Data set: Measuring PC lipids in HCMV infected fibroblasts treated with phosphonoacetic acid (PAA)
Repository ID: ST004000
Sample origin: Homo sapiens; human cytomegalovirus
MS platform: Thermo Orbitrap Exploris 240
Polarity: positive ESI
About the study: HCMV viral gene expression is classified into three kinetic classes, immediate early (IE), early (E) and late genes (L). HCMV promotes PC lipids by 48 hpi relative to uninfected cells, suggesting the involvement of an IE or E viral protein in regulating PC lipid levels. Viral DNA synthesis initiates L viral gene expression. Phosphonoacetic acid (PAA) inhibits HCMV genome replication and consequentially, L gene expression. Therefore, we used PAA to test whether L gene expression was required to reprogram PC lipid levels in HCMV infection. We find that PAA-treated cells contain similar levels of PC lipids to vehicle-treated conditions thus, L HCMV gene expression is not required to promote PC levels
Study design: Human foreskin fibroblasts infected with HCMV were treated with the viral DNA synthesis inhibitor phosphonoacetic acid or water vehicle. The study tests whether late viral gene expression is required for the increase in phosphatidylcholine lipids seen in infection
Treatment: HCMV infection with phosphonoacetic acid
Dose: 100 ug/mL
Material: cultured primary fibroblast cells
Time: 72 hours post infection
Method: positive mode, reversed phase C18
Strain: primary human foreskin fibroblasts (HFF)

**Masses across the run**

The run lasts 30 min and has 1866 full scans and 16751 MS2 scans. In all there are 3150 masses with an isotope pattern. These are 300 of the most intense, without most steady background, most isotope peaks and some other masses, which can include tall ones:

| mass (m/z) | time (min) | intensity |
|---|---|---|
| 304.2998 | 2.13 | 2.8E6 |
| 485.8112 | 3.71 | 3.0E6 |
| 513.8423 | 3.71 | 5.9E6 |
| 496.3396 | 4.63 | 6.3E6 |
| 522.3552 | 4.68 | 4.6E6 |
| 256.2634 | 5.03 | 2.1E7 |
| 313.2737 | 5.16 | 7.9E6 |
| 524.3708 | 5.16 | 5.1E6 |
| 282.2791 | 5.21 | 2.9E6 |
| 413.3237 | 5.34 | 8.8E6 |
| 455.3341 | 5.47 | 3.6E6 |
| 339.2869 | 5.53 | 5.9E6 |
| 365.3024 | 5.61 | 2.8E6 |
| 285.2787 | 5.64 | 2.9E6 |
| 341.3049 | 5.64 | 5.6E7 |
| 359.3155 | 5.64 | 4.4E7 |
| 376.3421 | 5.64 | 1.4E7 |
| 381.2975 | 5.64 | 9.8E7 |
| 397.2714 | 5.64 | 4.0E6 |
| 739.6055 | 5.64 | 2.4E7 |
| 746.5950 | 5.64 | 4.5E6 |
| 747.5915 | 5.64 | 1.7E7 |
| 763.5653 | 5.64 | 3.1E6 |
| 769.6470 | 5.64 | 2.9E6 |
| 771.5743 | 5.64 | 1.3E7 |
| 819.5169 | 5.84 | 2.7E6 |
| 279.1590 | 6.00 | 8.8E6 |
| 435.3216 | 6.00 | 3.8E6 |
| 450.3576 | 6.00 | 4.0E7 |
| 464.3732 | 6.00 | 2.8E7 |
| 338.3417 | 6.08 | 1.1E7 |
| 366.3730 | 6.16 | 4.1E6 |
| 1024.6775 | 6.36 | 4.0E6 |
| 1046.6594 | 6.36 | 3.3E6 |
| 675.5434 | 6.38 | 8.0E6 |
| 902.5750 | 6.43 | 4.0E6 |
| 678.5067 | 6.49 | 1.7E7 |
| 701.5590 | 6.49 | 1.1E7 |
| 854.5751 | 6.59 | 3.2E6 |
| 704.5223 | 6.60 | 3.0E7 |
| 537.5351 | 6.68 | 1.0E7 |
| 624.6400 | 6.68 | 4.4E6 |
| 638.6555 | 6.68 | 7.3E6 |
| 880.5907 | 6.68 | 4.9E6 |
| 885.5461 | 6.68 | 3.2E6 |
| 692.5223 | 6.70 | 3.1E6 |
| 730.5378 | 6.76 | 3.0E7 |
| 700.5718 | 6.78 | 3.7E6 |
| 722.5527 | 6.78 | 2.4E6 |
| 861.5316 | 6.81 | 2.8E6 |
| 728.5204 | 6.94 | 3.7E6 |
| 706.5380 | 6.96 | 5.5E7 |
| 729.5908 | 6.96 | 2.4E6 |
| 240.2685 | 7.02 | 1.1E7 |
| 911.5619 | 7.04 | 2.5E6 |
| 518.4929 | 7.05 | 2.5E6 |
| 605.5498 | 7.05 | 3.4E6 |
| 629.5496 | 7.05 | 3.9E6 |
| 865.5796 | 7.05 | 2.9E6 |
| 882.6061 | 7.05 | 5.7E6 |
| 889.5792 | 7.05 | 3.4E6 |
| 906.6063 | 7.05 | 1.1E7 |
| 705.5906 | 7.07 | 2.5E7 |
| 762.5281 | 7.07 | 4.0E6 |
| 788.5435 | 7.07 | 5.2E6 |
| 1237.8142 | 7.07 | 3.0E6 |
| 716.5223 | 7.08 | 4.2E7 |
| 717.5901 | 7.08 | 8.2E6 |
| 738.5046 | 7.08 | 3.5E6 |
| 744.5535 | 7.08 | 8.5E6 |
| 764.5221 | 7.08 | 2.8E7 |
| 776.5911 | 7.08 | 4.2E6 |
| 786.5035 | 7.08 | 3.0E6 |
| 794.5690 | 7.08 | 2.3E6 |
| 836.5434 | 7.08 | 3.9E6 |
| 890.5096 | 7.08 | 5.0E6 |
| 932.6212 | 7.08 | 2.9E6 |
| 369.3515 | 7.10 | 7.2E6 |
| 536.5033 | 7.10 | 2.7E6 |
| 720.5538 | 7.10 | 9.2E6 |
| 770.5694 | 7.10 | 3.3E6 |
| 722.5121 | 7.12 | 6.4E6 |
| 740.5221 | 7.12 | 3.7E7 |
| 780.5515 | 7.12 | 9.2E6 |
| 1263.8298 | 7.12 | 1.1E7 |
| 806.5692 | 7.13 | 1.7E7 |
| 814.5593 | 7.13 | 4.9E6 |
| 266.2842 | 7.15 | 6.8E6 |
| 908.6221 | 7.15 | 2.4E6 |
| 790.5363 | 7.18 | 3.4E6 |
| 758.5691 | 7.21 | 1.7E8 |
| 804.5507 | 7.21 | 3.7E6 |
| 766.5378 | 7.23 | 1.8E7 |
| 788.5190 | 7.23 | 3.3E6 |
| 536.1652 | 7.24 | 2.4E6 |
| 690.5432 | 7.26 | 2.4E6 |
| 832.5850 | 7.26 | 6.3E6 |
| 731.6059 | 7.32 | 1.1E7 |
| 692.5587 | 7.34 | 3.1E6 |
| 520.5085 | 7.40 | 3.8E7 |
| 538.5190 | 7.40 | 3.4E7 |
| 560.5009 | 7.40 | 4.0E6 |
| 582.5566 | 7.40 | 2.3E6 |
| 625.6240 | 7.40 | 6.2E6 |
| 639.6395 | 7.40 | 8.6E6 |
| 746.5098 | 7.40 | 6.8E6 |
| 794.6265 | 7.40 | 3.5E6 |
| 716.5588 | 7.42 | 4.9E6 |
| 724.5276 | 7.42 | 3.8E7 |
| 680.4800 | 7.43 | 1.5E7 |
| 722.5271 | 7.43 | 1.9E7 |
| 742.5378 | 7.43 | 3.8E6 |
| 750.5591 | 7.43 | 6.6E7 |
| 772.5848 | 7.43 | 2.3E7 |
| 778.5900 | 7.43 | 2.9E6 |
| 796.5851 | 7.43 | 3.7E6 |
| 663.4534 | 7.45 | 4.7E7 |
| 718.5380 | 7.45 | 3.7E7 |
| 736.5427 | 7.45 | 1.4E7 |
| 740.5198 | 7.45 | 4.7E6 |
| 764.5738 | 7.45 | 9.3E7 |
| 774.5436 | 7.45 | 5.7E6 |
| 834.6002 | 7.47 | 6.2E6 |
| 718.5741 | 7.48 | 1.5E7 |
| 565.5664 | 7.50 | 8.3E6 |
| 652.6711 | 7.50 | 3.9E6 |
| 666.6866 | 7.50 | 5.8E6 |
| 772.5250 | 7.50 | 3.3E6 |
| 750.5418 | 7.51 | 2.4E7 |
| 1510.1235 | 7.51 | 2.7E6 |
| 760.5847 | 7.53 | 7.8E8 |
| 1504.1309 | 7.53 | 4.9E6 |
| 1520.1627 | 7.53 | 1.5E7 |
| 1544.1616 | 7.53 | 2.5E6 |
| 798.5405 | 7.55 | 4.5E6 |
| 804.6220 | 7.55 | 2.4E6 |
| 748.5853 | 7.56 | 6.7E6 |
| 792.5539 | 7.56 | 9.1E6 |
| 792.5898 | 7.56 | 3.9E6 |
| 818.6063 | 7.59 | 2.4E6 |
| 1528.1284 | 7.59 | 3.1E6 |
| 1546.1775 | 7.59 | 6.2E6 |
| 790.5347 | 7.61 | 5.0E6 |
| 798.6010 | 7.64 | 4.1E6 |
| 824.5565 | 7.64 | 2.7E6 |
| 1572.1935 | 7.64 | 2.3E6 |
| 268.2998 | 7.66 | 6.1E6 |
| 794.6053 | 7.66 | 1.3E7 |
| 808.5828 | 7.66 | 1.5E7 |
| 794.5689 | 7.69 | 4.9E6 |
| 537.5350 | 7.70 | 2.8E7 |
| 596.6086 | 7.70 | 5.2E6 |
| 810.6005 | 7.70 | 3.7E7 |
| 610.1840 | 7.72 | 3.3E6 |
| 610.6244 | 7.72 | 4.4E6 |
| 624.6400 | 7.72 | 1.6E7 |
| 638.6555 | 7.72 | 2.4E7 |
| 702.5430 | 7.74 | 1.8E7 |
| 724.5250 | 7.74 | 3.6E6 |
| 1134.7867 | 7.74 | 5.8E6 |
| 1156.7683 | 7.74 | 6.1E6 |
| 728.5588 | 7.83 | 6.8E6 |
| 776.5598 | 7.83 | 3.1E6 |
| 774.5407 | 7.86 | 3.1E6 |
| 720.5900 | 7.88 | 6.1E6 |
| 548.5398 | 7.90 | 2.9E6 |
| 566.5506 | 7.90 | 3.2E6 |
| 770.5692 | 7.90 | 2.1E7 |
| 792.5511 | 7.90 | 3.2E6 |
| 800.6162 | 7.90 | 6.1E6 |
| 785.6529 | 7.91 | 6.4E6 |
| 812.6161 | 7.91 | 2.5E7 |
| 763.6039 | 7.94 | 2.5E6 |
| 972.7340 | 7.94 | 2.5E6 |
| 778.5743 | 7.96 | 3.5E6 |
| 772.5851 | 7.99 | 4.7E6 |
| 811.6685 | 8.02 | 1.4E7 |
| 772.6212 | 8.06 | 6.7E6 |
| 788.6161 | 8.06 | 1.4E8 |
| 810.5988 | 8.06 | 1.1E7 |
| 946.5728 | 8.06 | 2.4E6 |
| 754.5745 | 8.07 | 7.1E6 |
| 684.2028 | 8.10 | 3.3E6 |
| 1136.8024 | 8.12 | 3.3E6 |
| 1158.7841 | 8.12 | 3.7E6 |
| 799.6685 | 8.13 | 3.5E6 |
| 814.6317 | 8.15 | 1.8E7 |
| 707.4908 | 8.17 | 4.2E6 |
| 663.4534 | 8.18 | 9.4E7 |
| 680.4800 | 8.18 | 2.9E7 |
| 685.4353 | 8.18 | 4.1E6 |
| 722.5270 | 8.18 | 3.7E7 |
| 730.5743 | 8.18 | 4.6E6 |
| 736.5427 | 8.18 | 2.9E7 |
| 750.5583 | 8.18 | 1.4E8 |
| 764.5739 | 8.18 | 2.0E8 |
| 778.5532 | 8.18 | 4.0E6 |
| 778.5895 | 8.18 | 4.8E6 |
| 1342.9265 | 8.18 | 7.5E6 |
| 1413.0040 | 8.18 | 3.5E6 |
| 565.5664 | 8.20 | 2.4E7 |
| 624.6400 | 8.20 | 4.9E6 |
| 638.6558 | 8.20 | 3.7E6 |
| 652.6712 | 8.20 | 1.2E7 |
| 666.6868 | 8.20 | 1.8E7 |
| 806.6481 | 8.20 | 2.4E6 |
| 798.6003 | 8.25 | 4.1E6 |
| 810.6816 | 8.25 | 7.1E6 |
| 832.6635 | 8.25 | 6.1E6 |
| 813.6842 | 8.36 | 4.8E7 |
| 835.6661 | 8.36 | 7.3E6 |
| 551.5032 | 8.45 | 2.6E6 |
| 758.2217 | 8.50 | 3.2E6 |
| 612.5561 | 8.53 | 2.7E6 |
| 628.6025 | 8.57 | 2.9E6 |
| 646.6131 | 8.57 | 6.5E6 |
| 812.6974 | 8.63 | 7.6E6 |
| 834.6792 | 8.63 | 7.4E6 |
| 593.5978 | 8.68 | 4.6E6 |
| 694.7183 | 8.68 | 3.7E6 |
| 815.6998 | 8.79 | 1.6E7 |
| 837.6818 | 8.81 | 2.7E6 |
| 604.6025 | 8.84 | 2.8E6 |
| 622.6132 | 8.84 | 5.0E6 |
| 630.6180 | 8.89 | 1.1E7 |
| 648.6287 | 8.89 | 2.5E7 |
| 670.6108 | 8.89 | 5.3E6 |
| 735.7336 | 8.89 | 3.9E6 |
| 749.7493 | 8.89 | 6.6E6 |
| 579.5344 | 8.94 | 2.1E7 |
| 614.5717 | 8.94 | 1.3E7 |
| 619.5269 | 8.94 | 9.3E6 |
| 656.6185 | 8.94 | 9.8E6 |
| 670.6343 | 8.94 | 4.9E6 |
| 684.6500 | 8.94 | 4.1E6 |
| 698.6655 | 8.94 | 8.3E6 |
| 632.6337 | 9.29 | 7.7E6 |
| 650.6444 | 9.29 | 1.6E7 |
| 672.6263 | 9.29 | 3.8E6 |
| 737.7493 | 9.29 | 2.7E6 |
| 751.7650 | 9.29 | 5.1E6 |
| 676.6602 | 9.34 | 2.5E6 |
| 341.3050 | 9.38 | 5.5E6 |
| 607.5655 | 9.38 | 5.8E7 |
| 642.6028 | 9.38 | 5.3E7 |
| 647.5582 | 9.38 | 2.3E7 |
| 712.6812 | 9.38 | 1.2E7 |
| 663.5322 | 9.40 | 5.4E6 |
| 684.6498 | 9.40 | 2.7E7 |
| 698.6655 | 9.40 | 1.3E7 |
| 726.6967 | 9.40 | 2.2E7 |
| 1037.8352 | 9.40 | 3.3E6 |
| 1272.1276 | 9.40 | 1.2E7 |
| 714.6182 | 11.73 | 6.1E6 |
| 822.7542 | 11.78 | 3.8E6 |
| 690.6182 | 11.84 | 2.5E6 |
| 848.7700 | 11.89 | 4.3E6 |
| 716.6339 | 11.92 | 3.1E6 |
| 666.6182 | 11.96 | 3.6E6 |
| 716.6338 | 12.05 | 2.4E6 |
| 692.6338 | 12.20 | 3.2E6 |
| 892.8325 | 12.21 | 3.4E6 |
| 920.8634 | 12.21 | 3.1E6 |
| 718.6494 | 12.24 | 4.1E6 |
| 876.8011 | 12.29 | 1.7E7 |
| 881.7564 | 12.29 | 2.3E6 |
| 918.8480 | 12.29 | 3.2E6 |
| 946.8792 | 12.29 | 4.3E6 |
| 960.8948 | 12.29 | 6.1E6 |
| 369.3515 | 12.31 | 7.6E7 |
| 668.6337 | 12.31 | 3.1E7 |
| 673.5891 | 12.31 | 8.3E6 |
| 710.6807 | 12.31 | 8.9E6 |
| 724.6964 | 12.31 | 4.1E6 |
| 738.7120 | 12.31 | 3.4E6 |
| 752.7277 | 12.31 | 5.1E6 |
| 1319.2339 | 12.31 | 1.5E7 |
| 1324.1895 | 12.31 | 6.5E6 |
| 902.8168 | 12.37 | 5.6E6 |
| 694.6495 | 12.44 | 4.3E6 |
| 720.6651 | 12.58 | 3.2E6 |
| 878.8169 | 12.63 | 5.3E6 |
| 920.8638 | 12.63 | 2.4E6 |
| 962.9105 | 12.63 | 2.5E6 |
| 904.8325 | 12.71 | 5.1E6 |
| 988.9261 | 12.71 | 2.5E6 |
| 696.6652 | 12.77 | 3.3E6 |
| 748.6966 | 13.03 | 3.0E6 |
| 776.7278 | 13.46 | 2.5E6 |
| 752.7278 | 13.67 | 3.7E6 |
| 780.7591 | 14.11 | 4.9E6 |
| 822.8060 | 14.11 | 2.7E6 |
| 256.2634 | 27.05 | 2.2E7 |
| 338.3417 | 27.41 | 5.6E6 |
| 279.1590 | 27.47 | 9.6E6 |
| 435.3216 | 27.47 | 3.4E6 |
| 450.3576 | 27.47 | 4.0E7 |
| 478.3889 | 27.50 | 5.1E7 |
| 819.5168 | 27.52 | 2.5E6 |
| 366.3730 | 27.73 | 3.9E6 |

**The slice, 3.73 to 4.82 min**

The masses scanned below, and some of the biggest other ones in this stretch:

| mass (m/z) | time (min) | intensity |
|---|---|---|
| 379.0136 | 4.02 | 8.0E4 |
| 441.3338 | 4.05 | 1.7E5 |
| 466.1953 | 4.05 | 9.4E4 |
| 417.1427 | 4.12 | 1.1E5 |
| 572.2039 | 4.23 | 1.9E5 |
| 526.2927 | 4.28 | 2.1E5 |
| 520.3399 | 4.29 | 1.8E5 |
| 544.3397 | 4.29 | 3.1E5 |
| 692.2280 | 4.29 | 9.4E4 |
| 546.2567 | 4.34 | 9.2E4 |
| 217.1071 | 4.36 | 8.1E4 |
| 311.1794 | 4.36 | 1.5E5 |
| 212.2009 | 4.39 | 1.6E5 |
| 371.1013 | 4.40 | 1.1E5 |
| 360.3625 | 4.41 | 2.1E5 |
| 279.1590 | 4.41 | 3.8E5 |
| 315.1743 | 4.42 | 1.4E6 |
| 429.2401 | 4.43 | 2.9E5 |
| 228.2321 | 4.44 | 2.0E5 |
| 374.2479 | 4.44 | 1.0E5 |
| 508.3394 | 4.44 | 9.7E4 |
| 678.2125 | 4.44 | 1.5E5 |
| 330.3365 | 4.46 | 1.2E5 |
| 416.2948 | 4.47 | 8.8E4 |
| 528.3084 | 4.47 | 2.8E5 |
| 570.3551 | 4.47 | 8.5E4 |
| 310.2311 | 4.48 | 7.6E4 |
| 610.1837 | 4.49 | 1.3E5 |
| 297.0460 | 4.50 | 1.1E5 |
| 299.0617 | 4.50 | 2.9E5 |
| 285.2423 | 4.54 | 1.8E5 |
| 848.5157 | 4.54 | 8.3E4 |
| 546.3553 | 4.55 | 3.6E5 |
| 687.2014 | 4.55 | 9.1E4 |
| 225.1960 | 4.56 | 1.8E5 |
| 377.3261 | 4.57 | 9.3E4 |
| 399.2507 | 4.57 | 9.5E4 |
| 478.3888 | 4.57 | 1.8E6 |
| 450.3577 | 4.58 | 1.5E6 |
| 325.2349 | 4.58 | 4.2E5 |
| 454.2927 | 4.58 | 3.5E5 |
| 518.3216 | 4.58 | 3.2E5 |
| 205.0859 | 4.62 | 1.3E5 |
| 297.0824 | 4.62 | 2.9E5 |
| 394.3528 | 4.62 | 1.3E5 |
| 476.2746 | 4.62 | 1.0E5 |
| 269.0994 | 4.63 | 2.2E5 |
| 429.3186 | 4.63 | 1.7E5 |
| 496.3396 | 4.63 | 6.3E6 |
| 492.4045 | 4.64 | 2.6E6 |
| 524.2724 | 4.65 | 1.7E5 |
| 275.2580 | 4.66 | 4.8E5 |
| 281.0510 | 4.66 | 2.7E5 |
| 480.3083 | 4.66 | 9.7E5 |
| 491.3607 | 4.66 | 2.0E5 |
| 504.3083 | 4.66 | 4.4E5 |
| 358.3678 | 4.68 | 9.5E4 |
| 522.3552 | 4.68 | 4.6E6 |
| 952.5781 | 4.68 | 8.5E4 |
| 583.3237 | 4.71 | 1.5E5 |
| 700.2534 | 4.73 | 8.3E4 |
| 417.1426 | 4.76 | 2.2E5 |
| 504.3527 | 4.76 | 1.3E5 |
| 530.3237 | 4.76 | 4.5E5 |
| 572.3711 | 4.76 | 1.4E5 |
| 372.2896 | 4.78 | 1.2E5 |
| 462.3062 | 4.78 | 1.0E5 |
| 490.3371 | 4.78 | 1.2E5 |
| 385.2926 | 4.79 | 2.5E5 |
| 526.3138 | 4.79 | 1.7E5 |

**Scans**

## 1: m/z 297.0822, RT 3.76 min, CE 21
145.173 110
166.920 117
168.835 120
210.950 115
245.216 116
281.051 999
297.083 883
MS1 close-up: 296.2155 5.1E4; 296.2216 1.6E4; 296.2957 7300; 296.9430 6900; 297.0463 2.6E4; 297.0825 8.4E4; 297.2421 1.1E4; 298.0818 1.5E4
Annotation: Tentatively Fluzinamide, CNC(=O)N1CC(Oc2cccc(C(F)(F)F)c2)C1 (C12H13F3N2O2, [M+Na]+). (p = 0.53).
Peaks: 281.051 C11H9F3N2NaO2+; 297.083 C12H13F3N2NaO2+ (precursor)

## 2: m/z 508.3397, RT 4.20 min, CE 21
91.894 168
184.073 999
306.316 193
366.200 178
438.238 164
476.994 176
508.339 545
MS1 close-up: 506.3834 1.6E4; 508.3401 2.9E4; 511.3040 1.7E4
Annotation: The ion is C25H51NO7P+. (p = 0.91). Likely class: Glycerophospholipids.
Peaks: 184.073 C5H15NO4P+; 306.316 C21H40N+; 508.339 C25H51NO7P+ (precursor)

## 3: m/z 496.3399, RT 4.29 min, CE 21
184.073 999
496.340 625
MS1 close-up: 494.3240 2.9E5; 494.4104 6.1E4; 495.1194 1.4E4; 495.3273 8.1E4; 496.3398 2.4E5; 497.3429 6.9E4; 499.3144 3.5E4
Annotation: lysophosphatidylcholine; LPC 16:0; C24H50NO7P; [M+H]+.
Peaks: 184.073 C5H15NO4P+; 496.340 C24H51NO7P+ (precursor)

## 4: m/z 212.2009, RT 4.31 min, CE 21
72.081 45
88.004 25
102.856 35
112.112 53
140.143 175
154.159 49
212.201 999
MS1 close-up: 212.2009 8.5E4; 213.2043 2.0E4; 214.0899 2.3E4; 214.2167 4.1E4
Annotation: The ion is C13H26NO+. (p = 1.00).
Peaks: 72.081 C4H10N+; 112.112 C7H14N+; 140.143 C9H18N+; 154.159 C10H20N+; 212.201 C13H26NO+ (precursor)

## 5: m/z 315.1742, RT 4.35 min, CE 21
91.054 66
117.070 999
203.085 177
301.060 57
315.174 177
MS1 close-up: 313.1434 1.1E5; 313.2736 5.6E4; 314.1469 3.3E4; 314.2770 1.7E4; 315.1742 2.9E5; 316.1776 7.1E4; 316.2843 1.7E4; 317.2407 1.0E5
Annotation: Best ion formula, uncertain: C23H23O+. (p = 0.78).
Peaks: 91.054 C7H7+; 117.070 C9H9+; 203.085 C16H11+; 315.174 C23H23O+ (precursor)

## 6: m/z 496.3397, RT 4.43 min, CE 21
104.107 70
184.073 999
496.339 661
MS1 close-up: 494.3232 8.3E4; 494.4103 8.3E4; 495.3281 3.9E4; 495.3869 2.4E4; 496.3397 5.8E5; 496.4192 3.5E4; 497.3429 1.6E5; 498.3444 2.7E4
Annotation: Fragments are those of a lysophosphatidylcholine. Mass fits LPC 16:0, C24H50NO7P, as [M+H]+. Branching and the place of the chain on the backbone are not determined.
Peaks: 104.107 C5H14NO+; 184.073 C5H15NO4P+; 496.339 C24H51NO7P+ (precursor)

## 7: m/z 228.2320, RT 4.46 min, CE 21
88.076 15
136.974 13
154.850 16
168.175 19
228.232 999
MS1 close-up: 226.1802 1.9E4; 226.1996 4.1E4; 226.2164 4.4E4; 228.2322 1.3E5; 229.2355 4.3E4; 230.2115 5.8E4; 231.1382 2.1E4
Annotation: The ion is C14H30NO+. (p = 0.92).
Ranked candidates for C14H29NO [M+H]+: Tetradecanamide, CCCCCCCCCCCCCC(N)=O (0.36); 4-decylmorpholine, CCCCCCCCCCN1CCOCC1 (0.03); other (0.61)
Peaks: 88.076 C4H10NO+; 168.175 C11H22N+; 228.232 C14H30NO+ (precursor)

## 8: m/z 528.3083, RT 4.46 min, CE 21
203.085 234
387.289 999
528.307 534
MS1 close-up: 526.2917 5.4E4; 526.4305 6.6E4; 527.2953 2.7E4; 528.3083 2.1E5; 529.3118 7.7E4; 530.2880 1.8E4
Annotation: lysophosphatidylethanolamine; LPE 22:5; C27H46NO7P; [M+H]+.
Peaks: 203.085 C16H11+; 387.289 C25H39O3+; 528.307 C27H47NO7P+ (precursor)

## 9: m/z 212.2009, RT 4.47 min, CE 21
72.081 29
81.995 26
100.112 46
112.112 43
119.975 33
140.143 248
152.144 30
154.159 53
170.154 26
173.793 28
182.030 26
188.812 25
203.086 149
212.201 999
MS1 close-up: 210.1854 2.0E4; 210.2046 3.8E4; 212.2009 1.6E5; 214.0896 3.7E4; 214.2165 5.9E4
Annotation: The ion is C13H26NO+. (p = 0.99).
Peaks: 72.081 C4H10N+; 100.112 C6H14N+; 112.112 C7H14N+; 140.143 C9H18N+; 152.144 C10H18N+; 154.159 C10H20N+; 170.154 C10H20NO+; 212.201 C13H26NO+ (precursor)

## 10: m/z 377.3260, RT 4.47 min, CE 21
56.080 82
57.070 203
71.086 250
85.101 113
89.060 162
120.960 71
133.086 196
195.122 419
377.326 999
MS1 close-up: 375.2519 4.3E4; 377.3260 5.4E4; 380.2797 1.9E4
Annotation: [M+H]+ of C21H44O5; a weak lead is 2-[2-[2-(2-tridecoxyethoxy)ethoxy]ethoxy]ethanol, CCCCCCCCCCCCCOCCOCCOCCOCCO or something close to it. (p = 0.56). Likely class: Organooxygen compounds.
Peaks: 57.070 C4H9+; 71.086 C5H11+; 85.101 C6H13+; 195.122 C8H19O5+; 377.326 C21H45O5+ (precursor)

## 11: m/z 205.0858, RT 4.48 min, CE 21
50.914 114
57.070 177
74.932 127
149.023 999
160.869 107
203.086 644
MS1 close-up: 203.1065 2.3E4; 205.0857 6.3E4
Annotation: The ion is C12H13O3+. (p = 0.97).
Peaks: 57.070 C4H9+; 149.023 C8H5O3+

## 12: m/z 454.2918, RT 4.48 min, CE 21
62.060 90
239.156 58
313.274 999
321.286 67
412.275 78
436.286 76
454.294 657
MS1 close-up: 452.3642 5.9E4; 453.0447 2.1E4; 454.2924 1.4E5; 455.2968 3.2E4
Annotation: [M+H]+ of LPE 16:0, C21H44NO7P (rule-based lipid annotation).
Peaks: 62.060 C2H8NO+; 313.274 C19H37O3+; 454.294 C21H45NO7P+ (precursor)

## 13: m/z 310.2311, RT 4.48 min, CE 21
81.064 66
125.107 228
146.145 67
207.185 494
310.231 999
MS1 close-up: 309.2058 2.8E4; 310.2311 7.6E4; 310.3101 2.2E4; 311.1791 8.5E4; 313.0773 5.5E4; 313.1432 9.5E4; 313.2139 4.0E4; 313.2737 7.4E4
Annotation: Best ion formula, uncertain: C17H32N3S+. (p = 0.52).
Ranked candidates for C17H31N3S [M+H]+: N,N'-dicyclohexylthiomorpholine-4-carboximidamide, C1CCC(N=C(NC2CCCCC2)N2CCSCC2)CC1 (0.28); other (0.72)
Peaks: 125.107 C7H13N2+; 207.185 C13H23N2+; 310.231 C17H32N3S+ (precursor)

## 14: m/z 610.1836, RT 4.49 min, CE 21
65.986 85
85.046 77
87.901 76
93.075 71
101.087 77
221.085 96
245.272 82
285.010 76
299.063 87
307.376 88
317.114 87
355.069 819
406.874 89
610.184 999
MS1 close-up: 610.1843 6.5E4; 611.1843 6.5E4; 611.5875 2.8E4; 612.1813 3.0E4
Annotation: Likely siloxane background ion. This scan alone may not settle the call. (p = 0.93)

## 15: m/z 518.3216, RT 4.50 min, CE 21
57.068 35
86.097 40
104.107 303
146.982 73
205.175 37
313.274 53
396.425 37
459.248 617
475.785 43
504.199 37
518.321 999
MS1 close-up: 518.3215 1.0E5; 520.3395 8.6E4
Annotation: This mass peaks at the same time as that of scan 3, and together they fit one molecule, C24H50NO7P, as [M+H]+ there and [M+Na]+ here. Lipid LPC 16:0 (C24H50NO7P, [M+Na]+), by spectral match. Branching and the place of the chain on the backbone are not determined. Compound class: lysophosphatidylcholine.
Peaks: 86.097 C5H12N+; 104.107 C5H14NO+; 146.982 C2H5NaO4P+; 313.274 C19H37O3+; 459.248 C21H41NaO7P+; 518.321 C24H50NNaO7P+ (precursor)

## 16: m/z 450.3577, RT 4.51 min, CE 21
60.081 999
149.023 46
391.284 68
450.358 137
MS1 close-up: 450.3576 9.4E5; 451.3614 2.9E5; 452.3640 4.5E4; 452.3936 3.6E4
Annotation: The ion is C27H48NO4+. (p = 0.97).
Peaks: 60.081 C3H10N+; 149.023 C8H5O3+; 391.284 C24H39O4+; 450.358 C27H48NO4+ (precursor)

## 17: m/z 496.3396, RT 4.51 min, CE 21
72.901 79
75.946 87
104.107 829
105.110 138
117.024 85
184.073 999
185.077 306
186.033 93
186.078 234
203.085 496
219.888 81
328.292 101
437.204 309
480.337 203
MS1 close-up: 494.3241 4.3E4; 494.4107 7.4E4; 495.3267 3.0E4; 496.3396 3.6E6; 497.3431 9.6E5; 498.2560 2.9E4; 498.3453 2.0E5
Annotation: lysophosphatidylcholine; LPC 16:0; C24H50NO7P; [M+H]+.
Peaks: 104.107 C5H14NO+; 184.073 C5H15NO4P+

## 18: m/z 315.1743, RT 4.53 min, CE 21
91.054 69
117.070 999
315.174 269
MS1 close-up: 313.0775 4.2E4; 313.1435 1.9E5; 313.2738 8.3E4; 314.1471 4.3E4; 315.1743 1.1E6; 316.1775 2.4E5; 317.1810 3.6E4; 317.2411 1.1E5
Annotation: Best ion formula, uncertain: C23H23O+. (p = 0.78).
Peaks: 91.054 C7H7+; 117.070 C9H9+; 315.174 C23H23O+ (precursor)

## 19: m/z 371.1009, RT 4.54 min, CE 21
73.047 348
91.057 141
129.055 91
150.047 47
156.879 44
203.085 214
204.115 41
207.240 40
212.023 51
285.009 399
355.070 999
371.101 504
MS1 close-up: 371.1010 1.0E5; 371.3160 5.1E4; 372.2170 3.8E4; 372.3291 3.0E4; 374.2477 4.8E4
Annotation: Likely siloxane background ion. (p = 0.95)

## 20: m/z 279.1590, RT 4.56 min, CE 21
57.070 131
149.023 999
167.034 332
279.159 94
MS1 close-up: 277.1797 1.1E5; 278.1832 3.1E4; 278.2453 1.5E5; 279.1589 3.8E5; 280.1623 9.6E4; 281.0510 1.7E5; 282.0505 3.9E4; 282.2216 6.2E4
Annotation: Tentatively MEHP, CCCCC(CC)COC(=O)c1ccccc1C(=O)O (C16H22O4, [M+H]+). (p = 0.66). Likely class: Benzene and substituted derivatives.
Ranked candidates for C16H22O4 [M+H]+: MEHP, CCCCC(CC)COC(=O)c1ccccc1C(=O)O (0.66); Octyl hydrogen phthalate, CCCCCCCCOC(=O)c1ccccc1C(=O)O (0.04); other (0.30)
Peaks: 57.070 C4H9+; 149.023 C8H5O3+; 167.034 C8H7O4+; 279.159 C16H23O4+ (precursor)

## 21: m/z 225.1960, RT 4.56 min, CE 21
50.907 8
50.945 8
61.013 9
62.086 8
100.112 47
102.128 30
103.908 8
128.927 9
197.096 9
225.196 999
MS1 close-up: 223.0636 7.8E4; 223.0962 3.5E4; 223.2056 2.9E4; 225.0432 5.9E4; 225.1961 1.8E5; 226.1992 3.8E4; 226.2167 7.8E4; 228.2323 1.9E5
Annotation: Tentatively Dicyclohexylurea, O=C(NC1CCCCC1)NC1CCCCC1 (C13H24N2O, [M+H]+). (p = 0.53).
Ranked candidates for C13H24N2O [M+H]+: Dicyclohexylurea, O=C(NC1CCCCC1)NC1CCCCC1 (0.53); other (0.47)
Peaks: 100.112 C6H14N+; 102.128 C6H16N+; 225.196 C13H25N2O+ (precursor)

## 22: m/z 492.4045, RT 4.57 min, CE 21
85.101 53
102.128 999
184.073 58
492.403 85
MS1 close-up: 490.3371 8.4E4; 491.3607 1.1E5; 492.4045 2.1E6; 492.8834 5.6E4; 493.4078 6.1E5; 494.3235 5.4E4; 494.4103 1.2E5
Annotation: [M+H]+ of C30H53NO4; a weak lead is CCCCCCNC(=O)CCC(C)C1CCC2C3C(O)CC4CC(O)CCC4(C)C3CC(O)C12C or something close to it. (p = 0.62).
Ranked candidates for C30H53NO4 [M+H]+: CCCCCCNC(=O)CCC(C)C1CCC2C3C(O)CC4CC(O)CCC4(C)C3CC(O)C12C (0.24); CCCCCCNC(=O)CCC(C)C1CCC2C3C(O)C(O)C4CC(O)CCC4(C)C3CCC12C (in silico) (0.04); other (0.72)
Peaks: 85.101 C6H13+; 102.128 C6H16N+; 492.403 C30H54NO4+ (precursor)

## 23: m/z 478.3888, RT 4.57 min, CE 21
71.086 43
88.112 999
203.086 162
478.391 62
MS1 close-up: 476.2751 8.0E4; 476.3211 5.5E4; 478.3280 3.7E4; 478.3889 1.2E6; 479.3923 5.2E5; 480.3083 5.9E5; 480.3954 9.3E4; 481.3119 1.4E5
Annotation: Best ion formula, uncertain: C29H52NO4+. (p = 0.73).
Peaks: 71.086 C5H11+; 88.112 C5H14N+; 478.391 C29H52NO4+ (precursor)

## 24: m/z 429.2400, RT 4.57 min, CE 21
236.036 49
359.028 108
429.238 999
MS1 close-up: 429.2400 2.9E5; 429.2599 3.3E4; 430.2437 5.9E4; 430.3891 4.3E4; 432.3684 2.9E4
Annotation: Likely siloxane background ion. This scan alone may not settle the call. (p = 0.93)

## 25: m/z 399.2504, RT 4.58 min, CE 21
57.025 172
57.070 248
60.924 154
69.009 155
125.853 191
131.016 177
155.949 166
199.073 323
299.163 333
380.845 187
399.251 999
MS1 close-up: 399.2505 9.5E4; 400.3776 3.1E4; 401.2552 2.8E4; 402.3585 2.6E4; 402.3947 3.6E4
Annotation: Tentatively Tri(butoxyethyl)phosphate, CCCCOCCOP(=O)(OCCOCCCC)OCCOCCCC (C18H39O7P, [M+H]+). (p = 0.61). Likely class: Organic phosphoric acids and derivatives.
Ranked candidates for C18H39O7P [M+H]+: Tri(butoxyethyl)phosphate, CCCCOCCOP(=O)(OCCOCCCC)OCCOCCCC (0.67); tris[1-(2-methylpropoxy)ethyl] phosphate, CC(C)COC(C)OP(=O)(OC(C)OCC(C)C)OC(C)OCC(C)C (0.09); other (0.24)
Peaks: 57.070 C4H9+; 199.073 C6H16O5P+; 299.163 C12H28O6P+; 399.251 C18H40O7P+ (precursor)

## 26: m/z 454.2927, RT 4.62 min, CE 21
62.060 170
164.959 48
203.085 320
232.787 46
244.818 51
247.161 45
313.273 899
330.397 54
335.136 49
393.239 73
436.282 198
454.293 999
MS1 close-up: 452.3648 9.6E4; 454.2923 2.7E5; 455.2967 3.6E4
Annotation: Lipid: LPE 16:0 (C21H44NO7P, [M+H]+).
Peaks: 62.060 C2H8NO+; 164.959 C3H2O6P+; 313.273 C19H37O3+; 436.282 C21H43NO6P+; 454.293 C21H45NO7P+ (precursor)

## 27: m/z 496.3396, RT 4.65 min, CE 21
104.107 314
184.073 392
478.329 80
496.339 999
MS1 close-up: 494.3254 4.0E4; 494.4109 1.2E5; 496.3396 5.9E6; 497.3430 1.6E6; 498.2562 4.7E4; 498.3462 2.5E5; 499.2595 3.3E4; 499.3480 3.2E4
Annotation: [M+H]+ of LPC 16:0, C24H50NO7P (rule-based lipid annotation). Branching and the place of the chain on the backbone are not determined.
Peaks: 104.107 C5H14NO+; 184.073 C5H15NO4P+; 478.329 C24H49NO6P+; 496.339 C24H51NO7P+ (precursor)

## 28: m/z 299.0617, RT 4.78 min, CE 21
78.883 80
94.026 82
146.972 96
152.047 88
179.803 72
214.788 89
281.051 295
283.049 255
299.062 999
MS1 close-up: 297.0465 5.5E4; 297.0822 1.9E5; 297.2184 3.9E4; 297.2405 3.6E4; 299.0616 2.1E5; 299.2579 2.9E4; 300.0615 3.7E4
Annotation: The ion is C20H12OP+. Possibly formed in the source.

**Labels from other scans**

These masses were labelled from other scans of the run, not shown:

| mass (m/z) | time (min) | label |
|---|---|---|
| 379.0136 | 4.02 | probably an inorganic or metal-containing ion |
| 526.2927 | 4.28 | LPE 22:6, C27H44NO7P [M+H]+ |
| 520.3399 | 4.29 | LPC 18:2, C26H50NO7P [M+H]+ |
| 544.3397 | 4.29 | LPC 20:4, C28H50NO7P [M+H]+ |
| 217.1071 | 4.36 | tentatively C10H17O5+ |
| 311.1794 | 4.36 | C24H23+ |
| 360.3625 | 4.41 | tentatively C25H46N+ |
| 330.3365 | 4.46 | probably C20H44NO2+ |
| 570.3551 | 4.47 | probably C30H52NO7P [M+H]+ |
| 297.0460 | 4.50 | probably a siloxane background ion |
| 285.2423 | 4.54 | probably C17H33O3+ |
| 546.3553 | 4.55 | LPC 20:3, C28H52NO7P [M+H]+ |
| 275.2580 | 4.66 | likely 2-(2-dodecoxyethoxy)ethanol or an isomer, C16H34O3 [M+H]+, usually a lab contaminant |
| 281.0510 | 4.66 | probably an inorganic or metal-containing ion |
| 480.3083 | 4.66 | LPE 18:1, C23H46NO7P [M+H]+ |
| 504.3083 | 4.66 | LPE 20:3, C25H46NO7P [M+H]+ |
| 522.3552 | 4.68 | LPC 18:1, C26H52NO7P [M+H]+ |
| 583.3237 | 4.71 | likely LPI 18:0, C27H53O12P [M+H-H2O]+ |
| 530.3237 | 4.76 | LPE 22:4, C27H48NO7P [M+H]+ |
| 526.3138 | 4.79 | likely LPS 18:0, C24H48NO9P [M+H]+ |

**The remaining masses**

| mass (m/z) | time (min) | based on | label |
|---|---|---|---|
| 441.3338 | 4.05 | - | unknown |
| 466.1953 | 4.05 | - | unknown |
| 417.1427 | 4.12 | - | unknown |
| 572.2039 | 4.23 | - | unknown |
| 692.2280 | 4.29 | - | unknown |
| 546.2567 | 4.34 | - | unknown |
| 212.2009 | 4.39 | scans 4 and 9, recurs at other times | C13H26NO+ (perhaps background, or a peak's tail) |
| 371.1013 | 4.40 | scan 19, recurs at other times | probably a siloxane background ion (perhaps background, or a peak's tail) |
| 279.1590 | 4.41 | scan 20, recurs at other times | tentatively MEHP, C16H22O4 [M+H]+, usually a lab contaminant (perhaps background, or a peak's tail) |
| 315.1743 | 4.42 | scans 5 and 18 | tentatively C23H23O+ |
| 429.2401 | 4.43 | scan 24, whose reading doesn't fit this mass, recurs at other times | unknown (perhaps background, or a peak's tail) |
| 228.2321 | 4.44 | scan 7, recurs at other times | C14H30NO+ (perhaps background, or a peak's tail) |
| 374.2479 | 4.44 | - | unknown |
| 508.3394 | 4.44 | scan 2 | C25H51NO7P+ |
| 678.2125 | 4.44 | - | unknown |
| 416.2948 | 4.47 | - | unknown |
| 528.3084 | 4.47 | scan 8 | LPE 22:5, C27H46NO7P [M+H]+ |
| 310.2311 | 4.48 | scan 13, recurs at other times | tentatively C17H32N3S+ (perhaps background, or a peak's tail) |
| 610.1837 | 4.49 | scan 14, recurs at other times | probably a siloxane background ion (perhaps background, or a peak's tail) |
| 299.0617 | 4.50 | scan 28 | probably C20H12OP+ |
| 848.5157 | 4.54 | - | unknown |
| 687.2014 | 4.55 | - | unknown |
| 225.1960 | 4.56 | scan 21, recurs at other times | tentatively Dicyclohexylurea, C13H24N2O [M+H]+, usually a lab contaminant (perhaps background, or a peak's tail) |
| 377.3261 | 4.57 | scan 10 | tentatively 2-[2-[2-(2-tridecoxyethoxy)ethoxy]ethoxy]ethanol or an isomer, C21H44O5 [M+H]+, usually a lab contaminant |
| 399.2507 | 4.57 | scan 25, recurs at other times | tentatively Tri(butoxyethyl)phosphate, C18H39O7P [M+H]+, usually a lab contaminant (perhaps background, or a peak's tail) |
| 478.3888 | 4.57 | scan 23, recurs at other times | tentatively C29H52NO4+ (perhaps background, or a peak's tail) |
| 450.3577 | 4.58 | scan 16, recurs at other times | C27H48NO4+ (perhaps background, or a peak's tail) |
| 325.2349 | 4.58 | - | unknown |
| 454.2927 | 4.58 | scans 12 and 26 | LPE 16:0, C21H44NO7P [M+H]+ |
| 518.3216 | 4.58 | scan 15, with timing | probably [M+Na]+ of the molecule that gives 496.3396 (LPC 16:0) |
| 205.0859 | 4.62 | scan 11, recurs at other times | C12H13O3+ (perhaps background, or a peak's tail) |
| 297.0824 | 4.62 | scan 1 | tentatively Fluzinamide, C12H13F3N2O2 [M+Na]+ |
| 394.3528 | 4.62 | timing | probably [M+NH4]+ of the molecule that gives 377.3261 (C21H44O5), usually a lab contaminant |
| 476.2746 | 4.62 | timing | probably [M+Na]+ of the molecule that gives 454.2927 (LPE 16:0) |
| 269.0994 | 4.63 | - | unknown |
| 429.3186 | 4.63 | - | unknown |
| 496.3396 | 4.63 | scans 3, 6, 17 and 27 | LPC 16:0, C24H50NO7P [M+H]+ |
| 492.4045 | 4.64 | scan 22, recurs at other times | tentatively CCCCCCNC(=O)CCC(C)C1CCC2C3C(O)CC4CC(O)CCC4(C)C3CC(O)C12C or an isomer, C30H53NO4 [M+H]+ (perhaps background, or a peak's tail) |
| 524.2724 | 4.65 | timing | probably [M+2Na-H]+ of the molecule that gives 480.3083 (LPE 18:1) |
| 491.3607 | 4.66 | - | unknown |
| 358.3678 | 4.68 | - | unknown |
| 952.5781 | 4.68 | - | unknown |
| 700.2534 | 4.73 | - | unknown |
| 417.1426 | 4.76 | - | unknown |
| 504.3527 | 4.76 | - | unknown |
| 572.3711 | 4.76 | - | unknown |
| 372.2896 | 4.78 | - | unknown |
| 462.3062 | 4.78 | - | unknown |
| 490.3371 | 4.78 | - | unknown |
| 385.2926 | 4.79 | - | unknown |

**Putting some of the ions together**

- At 4.57 min, 2 masses probably come from one molecule, tentatively 2-[2-[2-(2-tridecoxyethoxy)ethoxy]ethoxy]ethanol or an isomer (C21H44O5), usually a lab contaminant: 377.3261 [M+H]+ and 394.3528 [M+NH4]+.
- At 4.58 min, 2 masses probably come from one molecule, LPE 16:0 (C21H44NO7P): 454.2927 [M+H]+ and 476.2746 [M+Na]+.
- At 4.63 min, 2 masses probably come from one molecule, LPC 16:0 (C24H50NO7P): 496.3396 [M+H]+ and 518.3216 [M+Na]+.
- At 4.66 min, 2 masses probably come from one molecule, LPE 18:1 (C23H46NO7P): 480.3083 [M+H]+ and 524.2724 [M+2Na-H]+.